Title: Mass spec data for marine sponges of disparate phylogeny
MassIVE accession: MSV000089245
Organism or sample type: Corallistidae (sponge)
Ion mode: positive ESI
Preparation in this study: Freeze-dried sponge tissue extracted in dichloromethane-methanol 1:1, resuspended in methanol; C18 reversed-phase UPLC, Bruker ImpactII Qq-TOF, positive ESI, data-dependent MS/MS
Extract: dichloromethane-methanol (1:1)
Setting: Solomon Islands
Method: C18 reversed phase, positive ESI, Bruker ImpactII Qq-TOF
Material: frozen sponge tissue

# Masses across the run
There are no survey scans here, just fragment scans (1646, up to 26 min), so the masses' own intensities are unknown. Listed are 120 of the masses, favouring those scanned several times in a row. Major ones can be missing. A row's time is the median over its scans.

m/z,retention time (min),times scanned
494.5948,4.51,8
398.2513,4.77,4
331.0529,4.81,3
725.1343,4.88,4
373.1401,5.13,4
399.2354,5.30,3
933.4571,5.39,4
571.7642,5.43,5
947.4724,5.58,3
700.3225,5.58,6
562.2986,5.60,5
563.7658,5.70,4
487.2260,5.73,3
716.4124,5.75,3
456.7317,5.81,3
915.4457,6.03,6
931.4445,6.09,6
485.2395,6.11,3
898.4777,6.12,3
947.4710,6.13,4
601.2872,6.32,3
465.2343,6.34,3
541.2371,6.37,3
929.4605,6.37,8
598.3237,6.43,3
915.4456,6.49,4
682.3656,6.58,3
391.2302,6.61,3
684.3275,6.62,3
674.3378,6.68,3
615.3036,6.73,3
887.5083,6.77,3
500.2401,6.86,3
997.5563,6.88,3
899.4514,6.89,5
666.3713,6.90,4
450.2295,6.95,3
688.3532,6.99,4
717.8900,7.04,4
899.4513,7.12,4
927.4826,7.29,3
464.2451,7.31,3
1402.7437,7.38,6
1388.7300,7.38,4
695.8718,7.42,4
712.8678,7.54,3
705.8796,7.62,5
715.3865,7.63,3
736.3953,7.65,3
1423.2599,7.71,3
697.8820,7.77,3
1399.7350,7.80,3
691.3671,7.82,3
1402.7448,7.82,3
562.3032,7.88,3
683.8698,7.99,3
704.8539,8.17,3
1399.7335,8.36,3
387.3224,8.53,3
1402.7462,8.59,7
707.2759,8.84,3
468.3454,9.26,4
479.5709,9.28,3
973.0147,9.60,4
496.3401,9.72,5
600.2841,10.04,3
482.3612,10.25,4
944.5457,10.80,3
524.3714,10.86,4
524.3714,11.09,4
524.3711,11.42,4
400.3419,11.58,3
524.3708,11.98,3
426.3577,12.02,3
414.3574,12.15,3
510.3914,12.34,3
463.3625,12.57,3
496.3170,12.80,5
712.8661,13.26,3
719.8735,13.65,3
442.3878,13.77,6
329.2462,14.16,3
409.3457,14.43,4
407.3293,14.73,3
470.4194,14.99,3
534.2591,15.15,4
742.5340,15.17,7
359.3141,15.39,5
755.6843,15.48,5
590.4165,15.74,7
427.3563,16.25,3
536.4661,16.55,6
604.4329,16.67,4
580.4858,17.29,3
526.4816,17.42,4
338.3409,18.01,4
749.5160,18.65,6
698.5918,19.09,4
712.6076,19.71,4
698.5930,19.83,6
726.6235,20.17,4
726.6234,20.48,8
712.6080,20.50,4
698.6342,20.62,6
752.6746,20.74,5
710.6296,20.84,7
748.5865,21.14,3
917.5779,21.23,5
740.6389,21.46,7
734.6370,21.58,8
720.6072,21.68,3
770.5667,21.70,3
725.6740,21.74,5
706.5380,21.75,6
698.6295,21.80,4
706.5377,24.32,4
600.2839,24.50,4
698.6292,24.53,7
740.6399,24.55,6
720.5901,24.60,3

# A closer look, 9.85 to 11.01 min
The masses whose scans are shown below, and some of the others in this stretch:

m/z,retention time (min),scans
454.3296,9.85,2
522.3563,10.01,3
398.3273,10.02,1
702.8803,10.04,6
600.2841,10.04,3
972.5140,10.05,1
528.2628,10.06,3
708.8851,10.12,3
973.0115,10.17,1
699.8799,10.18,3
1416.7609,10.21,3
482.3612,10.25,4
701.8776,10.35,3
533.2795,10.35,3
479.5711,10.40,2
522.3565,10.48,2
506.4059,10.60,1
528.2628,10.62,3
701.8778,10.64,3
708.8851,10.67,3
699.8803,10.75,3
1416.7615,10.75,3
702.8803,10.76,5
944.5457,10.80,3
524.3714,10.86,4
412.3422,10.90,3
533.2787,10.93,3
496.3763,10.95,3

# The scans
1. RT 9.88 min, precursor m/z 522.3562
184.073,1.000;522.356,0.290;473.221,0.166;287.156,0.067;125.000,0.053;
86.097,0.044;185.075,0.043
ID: Ion formula C26H53NO7P+; adduct and structure open.
Assigned peaks:
522.356 C26H53NO7P+ precursor
125.000 C2H6O4P+
86.097 C5H12N+

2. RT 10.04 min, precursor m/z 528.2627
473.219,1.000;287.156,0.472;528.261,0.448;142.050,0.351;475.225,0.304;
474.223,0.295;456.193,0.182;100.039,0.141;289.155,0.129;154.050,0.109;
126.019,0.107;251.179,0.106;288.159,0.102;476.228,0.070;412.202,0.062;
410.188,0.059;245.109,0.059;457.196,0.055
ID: Low-mass fragments fit 126.019 C5H4NO3+, 100.039 C4H6NO2+.

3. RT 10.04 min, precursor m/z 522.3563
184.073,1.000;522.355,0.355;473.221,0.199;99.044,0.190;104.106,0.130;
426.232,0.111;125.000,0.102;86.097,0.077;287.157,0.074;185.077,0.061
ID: [M+H]+ of LPC 18:1, C26H52NO7P (rule-based lipid annotation).
Assigned peaks:
522.355 C26H53NO7P+ precursor
125.000 C2H6O4P+
104.106 C5H14NO+
99.044 C5H7O2+
86.097 C5H12N+

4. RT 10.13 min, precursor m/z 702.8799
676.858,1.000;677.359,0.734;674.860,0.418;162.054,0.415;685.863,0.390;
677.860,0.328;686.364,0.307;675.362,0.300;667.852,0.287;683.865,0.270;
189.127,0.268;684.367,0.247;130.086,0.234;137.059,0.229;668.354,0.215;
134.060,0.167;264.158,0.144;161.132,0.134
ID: Low-mass fragments fit 161.132 C12H17+.

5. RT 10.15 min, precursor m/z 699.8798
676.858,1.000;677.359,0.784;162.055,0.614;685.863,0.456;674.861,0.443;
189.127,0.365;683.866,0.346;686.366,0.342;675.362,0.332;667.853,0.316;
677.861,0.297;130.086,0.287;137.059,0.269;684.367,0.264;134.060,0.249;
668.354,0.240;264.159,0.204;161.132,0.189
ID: Precursor loses CH4O to 667.853. Low-mass fragments fit 161.132 C12H17+.

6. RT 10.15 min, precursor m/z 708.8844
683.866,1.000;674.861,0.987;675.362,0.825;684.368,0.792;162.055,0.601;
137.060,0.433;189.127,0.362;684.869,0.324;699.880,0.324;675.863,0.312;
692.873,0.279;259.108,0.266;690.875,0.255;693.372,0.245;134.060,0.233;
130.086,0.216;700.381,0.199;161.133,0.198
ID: Precursor loses H2O to 690.875.

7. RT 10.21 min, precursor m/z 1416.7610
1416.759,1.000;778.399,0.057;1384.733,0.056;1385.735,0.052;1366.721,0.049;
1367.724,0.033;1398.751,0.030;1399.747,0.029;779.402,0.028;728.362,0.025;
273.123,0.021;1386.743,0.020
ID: Ion formula C66H106N13O21+; adduct and structure open. Likely class: Peptidomimetics.
Assigned peaks:
1416.759 C66H106N13O21+ precursor
1398.751 C66H104N13O20+ (loss of H2O)
1386.743 C65H104N13O20+ (loss of CH2O)
1384.733 C65H102N13O20+ (loss of CH4O)
1366.721 C65H100N13O19+

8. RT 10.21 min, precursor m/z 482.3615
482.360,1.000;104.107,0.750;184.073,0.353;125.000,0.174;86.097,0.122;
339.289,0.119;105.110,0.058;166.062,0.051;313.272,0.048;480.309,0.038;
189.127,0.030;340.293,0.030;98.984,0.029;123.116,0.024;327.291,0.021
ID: Lipid LPC O-16:0 (C24H52NO6P, [M+H]+), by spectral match.
Assigned peaks:
482.360 C24H53NO6P+ precursor
166.062 C5H13NO3P+
125.000 C2H6O4P+
104.107 C5H14NO+
98.984 H4O4P+
86.097 C5H12N+

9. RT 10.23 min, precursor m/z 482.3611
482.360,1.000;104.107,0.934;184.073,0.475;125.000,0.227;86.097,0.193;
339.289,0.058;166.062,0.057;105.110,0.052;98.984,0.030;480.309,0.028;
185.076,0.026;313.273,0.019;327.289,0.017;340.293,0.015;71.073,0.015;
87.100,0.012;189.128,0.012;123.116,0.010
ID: [M+H]+ of LPC O-16:0, C24H52NO6P; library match, given at the level the spectrum supports. Compound class: ether lysophosphatidylcholine.
Assigned peaks:
482.360 C24H53NO6P+ precursor
125.000 C2H6O4P+
104.107 C5H14NO+
98.984 H4O4P+
86.097 C5H12N+

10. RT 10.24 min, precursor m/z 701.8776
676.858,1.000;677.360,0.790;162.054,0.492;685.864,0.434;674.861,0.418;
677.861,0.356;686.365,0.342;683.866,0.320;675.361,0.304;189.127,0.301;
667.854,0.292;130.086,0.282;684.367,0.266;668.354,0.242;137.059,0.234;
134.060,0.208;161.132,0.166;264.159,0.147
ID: Precursor loses H2O to 683.866, HCN to 674.861. Low-mass fragments fit 161.132 C12H17+.

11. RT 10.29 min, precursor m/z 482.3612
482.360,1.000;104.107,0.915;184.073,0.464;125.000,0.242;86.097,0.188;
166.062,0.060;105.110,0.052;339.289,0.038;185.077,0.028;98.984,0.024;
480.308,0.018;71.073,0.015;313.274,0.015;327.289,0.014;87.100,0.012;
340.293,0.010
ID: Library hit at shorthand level: LPC O-16:0 | C24H52NO6P | [M+H]+. (ether lysophosphatidylcholine).
Assigned peaks:
482.360 C24H53NO6P+ precursor
125.000 C2H6O4P+
104.107 C5H14NO+
98.984 H4O4P+
86.097 C5H12N+

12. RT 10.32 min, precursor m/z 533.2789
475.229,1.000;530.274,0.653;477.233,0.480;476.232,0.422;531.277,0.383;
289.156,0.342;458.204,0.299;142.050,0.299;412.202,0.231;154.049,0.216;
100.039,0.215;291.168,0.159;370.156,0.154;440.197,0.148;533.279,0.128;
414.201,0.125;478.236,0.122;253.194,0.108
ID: Low-mass fragments fit 100.039 C4H6NO2+.

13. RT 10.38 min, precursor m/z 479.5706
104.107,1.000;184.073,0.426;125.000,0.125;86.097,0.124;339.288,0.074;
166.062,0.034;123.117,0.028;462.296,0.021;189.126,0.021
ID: Low-mass fragments fit 104.107 C5H14NO+, 86.097 C5H12N+. Often a marker: 104.107 (choline); isomers are possible.

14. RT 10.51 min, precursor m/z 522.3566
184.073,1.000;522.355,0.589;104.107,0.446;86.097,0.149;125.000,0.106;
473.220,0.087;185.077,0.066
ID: lysophosphatidylcholine; LPC 18:1; C26H52NO7P; [M+H]+.
Assigned peaks:
522.355 C26H53NO7P+ precursor
125.000 C2H6O4P+
104.107 C5H14NO+
86.097 C5H12N+

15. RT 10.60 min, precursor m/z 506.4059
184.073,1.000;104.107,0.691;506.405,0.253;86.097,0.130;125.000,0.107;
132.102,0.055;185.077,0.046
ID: Low-mass fragments fit 104.107 C5H14NO+, 86.097 C5H12N+. Often a marker: 104.107 (choline); isomers are possible.

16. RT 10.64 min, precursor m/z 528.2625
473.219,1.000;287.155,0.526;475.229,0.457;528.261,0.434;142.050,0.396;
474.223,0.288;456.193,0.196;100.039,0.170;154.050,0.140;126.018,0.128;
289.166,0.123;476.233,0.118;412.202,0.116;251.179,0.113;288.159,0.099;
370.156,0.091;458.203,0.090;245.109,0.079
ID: Low-mass fragments fit 126.018 C5H4NO3+, 100.039 C4H6NO2+.

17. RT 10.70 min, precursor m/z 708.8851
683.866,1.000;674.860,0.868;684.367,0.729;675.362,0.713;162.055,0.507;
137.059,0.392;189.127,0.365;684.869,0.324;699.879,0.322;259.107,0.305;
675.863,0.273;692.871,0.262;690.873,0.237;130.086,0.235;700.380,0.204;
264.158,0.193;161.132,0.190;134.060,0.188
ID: Precursor loses H2O to 690.873. Low-mass fragments fit 161.132 C12H17+.

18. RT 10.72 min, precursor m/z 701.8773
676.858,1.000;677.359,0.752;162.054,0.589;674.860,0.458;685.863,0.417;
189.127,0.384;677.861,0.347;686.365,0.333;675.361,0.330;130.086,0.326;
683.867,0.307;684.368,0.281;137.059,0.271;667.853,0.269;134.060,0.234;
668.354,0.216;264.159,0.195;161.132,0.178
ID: Precursor loses H2O to 683.867, HCN to 674.860. Low-mass fragments fit 161.132 C12H17+.

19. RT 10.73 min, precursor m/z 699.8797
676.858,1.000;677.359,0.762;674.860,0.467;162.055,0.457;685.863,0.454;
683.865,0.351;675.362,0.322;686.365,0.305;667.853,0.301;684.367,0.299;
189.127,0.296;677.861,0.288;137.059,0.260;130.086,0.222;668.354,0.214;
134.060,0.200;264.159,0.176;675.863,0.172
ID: Precursor loses CH4O to 667.853.

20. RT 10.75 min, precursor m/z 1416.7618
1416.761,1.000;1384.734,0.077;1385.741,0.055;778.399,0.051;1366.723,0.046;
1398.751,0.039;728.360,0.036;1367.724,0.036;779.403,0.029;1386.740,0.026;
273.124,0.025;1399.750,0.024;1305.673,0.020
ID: Tentatively CCC(C)C=C(C)C=CC(O)C(C)(O)C(=O)NCC(=O)NC(C(=O)NC(C(=O)NC(C(=O)NC1C(=O)NC(COC)C(=O)NCC(=O)NC(C)C(=O)N(C)C(C(C)O)C(=O)NC(C(OC)c2ccc(O)cc2)C(=O)N2CCCCC2C(=O)OC1C(C)C)C(C)C(C)C(N)=O)C(C)N)C(C)O or a related isomer (C66H105N13O21, [M+H]+). Likely class: Peptidomimetics.
Assigned peaks:
1416.761 C66H106N13O21+ precursor
1398.751 C66H104N13O20+ (loss of H2O)
1386.740 C65H104N13O20+ (loss of CH2O)
1384.734 C65H102N13O20+ (loss of CH4O)
1366.723 C65H100N13O19+

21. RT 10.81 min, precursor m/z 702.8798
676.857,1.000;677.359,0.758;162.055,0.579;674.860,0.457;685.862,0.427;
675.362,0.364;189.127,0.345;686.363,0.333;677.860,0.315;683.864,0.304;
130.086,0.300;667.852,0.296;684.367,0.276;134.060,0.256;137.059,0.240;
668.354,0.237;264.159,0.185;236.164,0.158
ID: No confident match or formula.

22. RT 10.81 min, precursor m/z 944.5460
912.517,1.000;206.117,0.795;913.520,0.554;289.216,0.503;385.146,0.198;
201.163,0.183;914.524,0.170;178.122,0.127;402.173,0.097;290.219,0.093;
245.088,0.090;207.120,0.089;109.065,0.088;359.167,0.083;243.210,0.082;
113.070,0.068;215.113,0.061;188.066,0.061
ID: Tentatively CCC=C1NC(=O)C=CC(C(C)C)OC(=O)C(C)(C)C(CC(C=CC=CCC=CCCC(C)C)OC)OC(=O)CNC(=O)C(CNC(N)=O)NC(=O)CNC(=O)C(CCCNC(N)=O)NC1=O or a related isomer (C46H73N9O12, [M+H]+). Likely class: Peptidomimetics.
Chance of each structure for C46H73N9O12 [M+H]+:
CCC=C1NC(=O)C=CC(C(C)C)OC(=O)C(C)(C)C(CC(C=CC=CCC=CCCC(C)C)OC)OC(=O)CNC(=O)C(CNC(N)=O)NC(=O)CNC(=O)C(CCCNC(N)=O)NC1=O, p=0.40
CCC=C1NC(=O)C=CC(C(C)CC)OC(=O)C(C)(C)C(CC(C=CC=CCC=CCCCC)OC)OC(=O)CNC(=O)C(CNC(N)=O)NC(=O)CNC(=O)C(CCCNC(N)=O)NC1=O, p=0.15
not listed, p=0.45
Assigned peaks:
912.517 C45H70N9O11+ (loss of CH4O)
289.216 C19H29O2+
243.210 C18H27+
215.113 C8H15N4O3+
206.117 C12H16NO2+
201.163 C15H21+
178.122 C11H16NO+
113.070 C5H9N2O+
109.065 C7H9O+

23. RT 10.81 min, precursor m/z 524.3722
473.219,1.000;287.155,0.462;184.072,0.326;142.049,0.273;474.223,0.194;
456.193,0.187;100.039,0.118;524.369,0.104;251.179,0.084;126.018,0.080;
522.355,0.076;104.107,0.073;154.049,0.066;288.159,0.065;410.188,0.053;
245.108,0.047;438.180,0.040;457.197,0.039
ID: Lipid: LPC 18:0 (C26H54NO7P, [M+H]+).
Assigned peaks:
524.369 C26H55NO7P+ precursor
251.179 C19H23+
184.072 C5H15NO4P+
154.049 C7H8NO3+
142.049 C6H8NO3+
126.018 C5H4NO3+
104.107 C5H14NO+
100.039 C4H6NO2+

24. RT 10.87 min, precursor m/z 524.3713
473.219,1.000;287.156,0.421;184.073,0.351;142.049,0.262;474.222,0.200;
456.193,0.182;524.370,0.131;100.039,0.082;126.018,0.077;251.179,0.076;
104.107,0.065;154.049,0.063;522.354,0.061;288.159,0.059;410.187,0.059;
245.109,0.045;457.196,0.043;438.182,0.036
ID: Fragments are those of a lysophosphatidylcholine. Mass fits LPC 18:0, C26H54NO7P, as [M+H]+.
Assigned peaks:
524.370 C26H55NO7P+ precursor
251.179 C19H23+
154.049 C7H8NO3+
142.049 C6H8NO3+
126.018 C5H4NO3+
104.107 C5H14NO+
100.039 C4H6NO2+

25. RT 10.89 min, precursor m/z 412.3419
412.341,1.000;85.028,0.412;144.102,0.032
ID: Ion formula C24H46NO4+; adduct and structure open. Likely class: Fatty Acyls.
Assigned peaks:
412.341 C24H46NO4+ precursor
144.102 C7H14NO2+
85.028 C4H5O2+

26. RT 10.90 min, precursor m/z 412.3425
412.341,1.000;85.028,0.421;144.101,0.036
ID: Ion formula C24H46NO4+; adduct and structure open. Likely class: Fatty Acyls.
Assigned peaks:
412.341 C24H46NO4+ precursor
144.101 C7H14NO2+
85.028 C4H5O2+

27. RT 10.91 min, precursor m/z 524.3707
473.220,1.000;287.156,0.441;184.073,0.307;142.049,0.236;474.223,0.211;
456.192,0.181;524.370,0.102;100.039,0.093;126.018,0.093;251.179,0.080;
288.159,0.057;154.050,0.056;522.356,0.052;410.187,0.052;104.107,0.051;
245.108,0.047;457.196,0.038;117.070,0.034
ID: Lipid: LPC 18:0 (C26H54NO7P, [M+H]+).
Assigned peaks:
524.370 C26H55NO7P+ precursor
251.179 C19H23+
154.050 C7H8NO3+
142.049 C6H8NO3+
126.018 C5H4NO3+
104.107 C5H14NO+
100.039 C4H6NO2+

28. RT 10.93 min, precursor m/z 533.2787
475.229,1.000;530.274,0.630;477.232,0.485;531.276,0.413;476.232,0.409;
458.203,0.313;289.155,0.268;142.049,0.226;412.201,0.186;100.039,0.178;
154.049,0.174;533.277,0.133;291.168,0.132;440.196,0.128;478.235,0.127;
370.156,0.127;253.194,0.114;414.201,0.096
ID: Low-mass fragments fit 100.039 C4H6NO2+.

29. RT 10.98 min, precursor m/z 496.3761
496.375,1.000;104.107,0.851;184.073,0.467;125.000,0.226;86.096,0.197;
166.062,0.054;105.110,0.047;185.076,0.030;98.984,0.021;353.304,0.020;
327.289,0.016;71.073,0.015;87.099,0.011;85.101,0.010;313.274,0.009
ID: Probably LPC O-17:0, C25H54NO6P, as [M+H]+.
Assigned peaks:
496.375 C25H55NO6P+ precursor
184.073 C5H15NO4P+
166.062 C5H13NO3P+
125.000 C2H6O4P+
104.107 C5H14NO+
86.096 C5H12N+

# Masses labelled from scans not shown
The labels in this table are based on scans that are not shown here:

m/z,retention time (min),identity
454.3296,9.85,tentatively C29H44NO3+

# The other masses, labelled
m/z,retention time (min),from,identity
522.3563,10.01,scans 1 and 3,"LPC 18:1, C26H52NO7P [M+H]+"
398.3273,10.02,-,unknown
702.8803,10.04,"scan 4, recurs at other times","unknown (perhaps background, or a peak's tail)"
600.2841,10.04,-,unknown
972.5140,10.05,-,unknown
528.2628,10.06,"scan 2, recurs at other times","unknown (perhaps background, or a peak's tail)"
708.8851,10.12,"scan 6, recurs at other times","unknown (perhaps background, or a peak's tail)"
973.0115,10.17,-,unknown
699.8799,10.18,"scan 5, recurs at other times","unknown (perhaps background, or a peak's tail)"
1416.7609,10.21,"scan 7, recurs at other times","C66H106N13O21+ (perhaps background, or a peak's tail)"
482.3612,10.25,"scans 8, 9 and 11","putatively LPC O-16:0, C24H52NO6P [M+H]+"
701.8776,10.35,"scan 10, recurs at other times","unknown (perhaps background, or a peak's tail)"
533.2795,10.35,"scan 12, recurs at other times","unknown (perhaps background, or a peak's tail)"
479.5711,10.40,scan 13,unknown
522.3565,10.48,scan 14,"LPC 18:1, C26H52NO7P [M+H]+"
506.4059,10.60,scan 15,unknown
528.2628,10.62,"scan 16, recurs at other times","unknown (perhaps background, or a peak's tail)"
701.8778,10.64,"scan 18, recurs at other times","unknown (perhaps background, or a peak's tail)"
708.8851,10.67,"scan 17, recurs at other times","unknown (perhaps background, or a peak's tail)"
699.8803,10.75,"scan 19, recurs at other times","unknown (perhaps background, or a peak's tail)"
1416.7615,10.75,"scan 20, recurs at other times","tentatively CCC(C)C=C(C)C=CC(O)C(C)(O)C(=O)NCC(=O)NC(C(=O)NC(C(=O)NC(C(=O)NC1C(=O)NC(COC)C(=O)NCC(=O)NC(C)C(=O)N(C)C(C(C)O)C(=O)NC(C(OC)c2ccc(O)cc2)C(=O)N2CCCCC2C(=O)OC1C(C)C)C(C)C(C)C(N)=O)C(C)N)C(C)O or an isomer, C66H105N13O21 [M+H]+ (perhaps background, or a peak's tail)"
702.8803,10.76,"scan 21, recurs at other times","unknown (perhaps background, or a peak's tail)"
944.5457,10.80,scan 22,"tentatively CCC=C1NC(=O)C=CC(C(C)C)OC(=O)C(C)(C)C(CC(C=CC=CCC=CCCC(C)C)OC)OC(=O)CNC(=O)C(CNC(N)=O)NC(=O)CNC(=O)C(CCCNC(N)=O)NC1=O or an isomer, C46H73N9O12 [M+H]+"
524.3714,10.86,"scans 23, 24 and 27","LPC 18:0, C26H54NO7P [M+H]+"
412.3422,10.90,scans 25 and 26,C24H46NO4+
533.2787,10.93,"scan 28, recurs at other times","unknown (perhaps background, or a peak's tail)"
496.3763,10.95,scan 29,"likely LPC O-17:0, C25H54NO6P [M+H]+"